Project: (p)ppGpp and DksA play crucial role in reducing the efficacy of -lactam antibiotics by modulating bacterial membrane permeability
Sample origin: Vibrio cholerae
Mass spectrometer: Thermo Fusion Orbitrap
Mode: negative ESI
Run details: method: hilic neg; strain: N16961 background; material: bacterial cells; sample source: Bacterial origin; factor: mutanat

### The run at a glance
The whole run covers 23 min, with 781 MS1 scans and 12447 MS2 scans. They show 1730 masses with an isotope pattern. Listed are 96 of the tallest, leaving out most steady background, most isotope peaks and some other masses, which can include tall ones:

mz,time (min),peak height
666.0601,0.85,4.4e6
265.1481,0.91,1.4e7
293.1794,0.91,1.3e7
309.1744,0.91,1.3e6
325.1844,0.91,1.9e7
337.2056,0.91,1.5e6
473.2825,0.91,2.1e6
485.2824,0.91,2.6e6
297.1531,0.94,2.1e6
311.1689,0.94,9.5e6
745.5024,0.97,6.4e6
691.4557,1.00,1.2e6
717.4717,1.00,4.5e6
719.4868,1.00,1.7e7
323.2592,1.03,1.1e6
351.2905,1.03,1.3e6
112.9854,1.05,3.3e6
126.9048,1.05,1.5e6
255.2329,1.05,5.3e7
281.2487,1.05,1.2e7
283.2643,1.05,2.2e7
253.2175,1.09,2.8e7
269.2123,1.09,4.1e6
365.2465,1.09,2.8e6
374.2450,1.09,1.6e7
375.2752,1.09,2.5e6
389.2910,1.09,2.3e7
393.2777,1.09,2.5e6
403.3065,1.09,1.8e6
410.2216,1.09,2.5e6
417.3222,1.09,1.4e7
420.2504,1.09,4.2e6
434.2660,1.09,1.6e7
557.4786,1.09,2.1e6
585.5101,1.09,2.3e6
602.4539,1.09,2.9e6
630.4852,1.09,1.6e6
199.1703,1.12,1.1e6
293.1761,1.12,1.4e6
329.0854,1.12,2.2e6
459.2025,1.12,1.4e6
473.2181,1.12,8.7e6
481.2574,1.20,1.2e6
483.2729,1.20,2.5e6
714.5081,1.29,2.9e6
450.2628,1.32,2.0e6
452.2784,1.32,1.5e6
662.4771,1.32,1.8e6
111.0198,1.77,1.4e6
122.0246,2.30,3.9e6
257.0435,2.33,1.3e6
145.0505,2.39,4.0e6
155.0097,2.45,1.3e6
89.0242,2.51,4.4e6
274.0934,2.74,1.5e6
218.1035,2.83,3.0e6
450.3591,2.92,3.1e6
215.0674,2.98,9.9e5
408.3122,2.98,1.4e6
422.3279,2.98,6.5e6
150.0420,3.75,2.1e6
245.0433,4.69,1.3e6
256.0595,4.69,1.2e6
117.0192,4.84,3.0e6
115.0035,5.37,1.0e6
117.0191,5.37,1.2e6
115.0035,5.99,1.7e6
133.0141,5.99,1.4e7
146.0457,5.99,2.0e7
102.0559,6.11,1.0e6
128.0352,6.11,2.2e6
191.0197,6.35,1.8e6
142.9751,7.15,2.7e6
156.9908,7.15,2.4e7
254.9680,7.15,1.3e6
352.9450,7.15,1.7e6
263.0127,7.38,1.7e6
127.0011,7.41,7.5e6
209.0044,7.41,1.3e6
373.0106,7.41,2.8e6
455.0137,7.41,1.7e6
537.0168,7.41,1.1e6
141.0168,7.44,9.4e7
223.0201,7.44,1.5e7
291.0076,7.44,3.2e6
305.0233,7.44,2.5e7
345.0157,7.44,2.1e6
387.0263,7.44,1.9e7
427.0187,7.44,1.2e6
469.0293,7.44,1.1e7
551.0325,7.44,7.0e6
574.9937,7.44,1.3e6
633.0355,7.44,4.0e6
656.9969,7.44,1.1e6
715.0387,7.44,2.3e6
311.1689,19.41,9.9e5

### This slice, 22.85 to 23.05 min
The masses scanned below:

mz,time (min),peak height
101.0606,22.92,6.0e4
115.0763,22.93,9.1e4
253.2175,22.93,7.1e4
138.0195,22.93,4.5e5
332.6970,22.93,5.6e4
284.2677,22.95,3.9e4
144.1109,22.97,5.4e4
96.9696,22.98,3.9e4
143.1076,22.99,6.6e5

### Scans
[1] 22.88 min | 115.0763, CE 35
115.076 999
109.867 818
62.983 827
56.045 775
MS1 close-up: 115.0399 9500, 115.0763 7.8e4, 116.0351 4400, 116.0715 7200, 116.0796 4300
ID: Best ion formula, uncertain: C6H11O2-. A better scan would help confirm this. Much of the strong signal is not assigned to this ion.

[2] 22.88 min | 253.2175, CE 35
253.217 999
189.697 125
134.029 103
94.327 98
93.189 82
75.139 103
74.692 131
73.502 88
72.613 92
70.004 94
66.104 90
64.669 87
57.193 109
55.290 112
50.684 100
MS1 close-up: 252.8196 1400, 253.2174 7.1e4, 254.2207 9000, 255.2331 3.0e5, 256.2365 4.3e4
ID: Best ion formula, uncertain: C16H29O2-. A better scan would help confirm this.

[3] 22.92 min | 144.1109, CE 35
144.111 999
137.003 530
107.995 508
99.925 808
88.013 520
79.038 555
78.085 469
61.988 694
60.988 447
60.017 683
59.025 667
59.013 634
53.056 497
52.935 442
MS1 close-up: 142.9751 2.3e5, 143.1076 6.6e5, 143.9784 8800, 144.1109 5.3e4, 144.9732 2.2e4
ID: Best ion formula, uncertain: C8H15O2-. What was isolated is the M+1 isotope of that ion.

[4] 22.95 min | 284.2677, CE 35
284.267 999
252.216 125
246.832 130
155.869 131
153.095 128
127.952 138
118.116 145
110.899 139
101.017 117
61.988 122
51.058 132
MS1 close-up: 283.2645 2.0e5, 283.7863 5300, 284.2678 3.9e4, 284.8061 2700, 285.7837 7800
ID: Best ion formula, uncertain: C18H35O2-. What was isolated is the M+1 isotope of that ion.

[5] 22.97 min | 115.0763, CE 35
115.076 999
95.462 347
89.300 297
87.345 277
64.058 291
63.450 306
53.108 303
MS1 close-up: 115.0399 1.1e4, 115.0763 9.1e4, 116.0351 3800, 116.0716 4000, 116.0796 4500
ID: Best ion formula, uncertain: C6H11O2-. A better scan would help confirm this. Much of the strong signal is not assigned to this ion.

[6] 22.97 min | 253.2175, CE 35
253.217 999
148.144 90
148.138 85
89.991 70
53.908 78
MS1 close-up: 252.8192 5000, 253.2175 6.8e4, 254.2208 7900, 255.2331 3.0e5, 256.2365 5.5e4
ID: Best ion formula, uncertain: C16H29O2-. A better scan would help confirm this.

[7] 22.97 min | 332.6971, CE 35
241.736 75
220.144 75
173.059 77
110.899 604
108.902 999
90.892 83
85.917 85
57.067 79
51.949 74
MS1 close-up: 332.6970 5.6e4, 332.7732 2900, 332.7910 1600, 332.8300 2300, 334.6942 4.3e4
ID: Likely inorganic or metal-containing ion.

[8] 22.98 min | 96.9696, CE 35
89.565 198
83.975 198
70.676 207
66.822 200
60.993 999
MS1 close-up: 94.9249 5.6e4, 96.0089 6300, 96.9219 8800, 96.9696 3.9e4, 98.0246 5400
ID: Best ion formula, uncertain: CH2ClO3-. A better scan would help confirm this.
Peak assignments: m/z 60.993 CHO3- (HCl lost)
Structure candidates, most likely first: Carbonic acid, O=C(O)O as [M+Cl]-, p=0.20 | chloromethanetriol, OC(O)(O)Cl as [M-H]-, p=0.06 | not listed, p=0.74

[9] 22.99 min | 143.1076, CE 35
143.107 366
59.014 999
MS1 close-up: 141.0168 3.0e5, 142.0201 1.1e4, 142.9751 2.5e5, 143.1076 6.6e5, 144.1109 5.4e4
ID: C8H15O2-; most likely C8H16O2 as [M-H]-. No structure assigned.
Peak assignments: m/z 59.014 C2H3O2- (C6H12 lost) | m/z 143.107 C8H15O2- (precursor)
Structure candidates for C8H16O2 [M-H]-, most likely first: Hexyl acetate, CCCCCCOC(C)=O, p=0.25 | not listed, p=0.75

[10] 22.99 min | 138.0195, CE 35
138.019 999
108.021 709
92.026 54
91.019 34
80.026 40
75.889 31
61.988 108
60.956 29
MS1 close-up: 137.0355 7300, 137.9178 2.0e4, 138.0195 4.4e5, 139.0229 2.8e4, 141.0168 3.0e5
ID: Ion formula C6H4NO3-; adduct and structure open.

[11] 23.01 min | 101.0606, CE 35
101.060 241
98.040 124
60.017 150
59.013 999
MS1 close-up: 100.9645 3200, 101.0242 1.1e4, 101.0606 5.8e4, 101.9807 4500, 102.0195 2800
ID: Best ion formula, uncertain: C5H9O2-. A better scan would help confirm this.
Peak assignments: m/z 59.013 C2H3O2- (C3H6 lost) | m/z 101.060 C5H9O2- (precursor)

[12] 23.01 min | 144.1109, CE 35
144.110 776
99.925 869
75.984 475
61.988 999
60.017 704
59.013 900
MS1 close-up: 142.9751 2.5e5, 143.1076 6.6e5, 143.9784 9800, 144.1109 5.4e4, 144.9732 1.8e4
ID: Best ion formula, uncertain: C8H15O2-. What was isolated is the M+1 isotope of that ion.

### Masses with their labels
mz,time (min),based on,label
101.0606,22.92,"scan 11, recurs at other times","tentatively C5H9O2- (perhaps background, or a peak's tail)"
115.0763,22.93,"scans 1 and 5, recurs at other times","tentatively C6H11O2- (the spectrum may be mixed) (perhaps background, or a peak's tail)"
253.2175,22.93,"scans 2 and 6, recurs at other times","tentatively C16H29O2- (perhaps background, or a peak's tail)"
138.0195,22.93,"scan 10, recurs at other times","probably C6H4NO3- (perhaps background, or a peak's tail)"
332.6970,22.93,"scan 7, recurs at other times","probably an inorganic or metal-containing ion (perhaps background, or a peak's tail)"
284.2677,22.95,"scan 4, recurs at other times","perhaps an isotope peak of C18H35O2- (perhaps background, or a peak's tail)"
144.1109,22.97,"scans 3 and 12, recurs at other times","perhaps an isotope peak of C8H15O2- (perhaps background, or a peak's tail)"
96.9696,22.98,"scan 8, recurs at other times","tentatively CH2ClO3- (perhaps background, or a peak's tail)"
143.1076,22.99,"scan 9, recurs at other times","probably C8H16O2 [M-H]- (perhaps background, or a peak's tail)"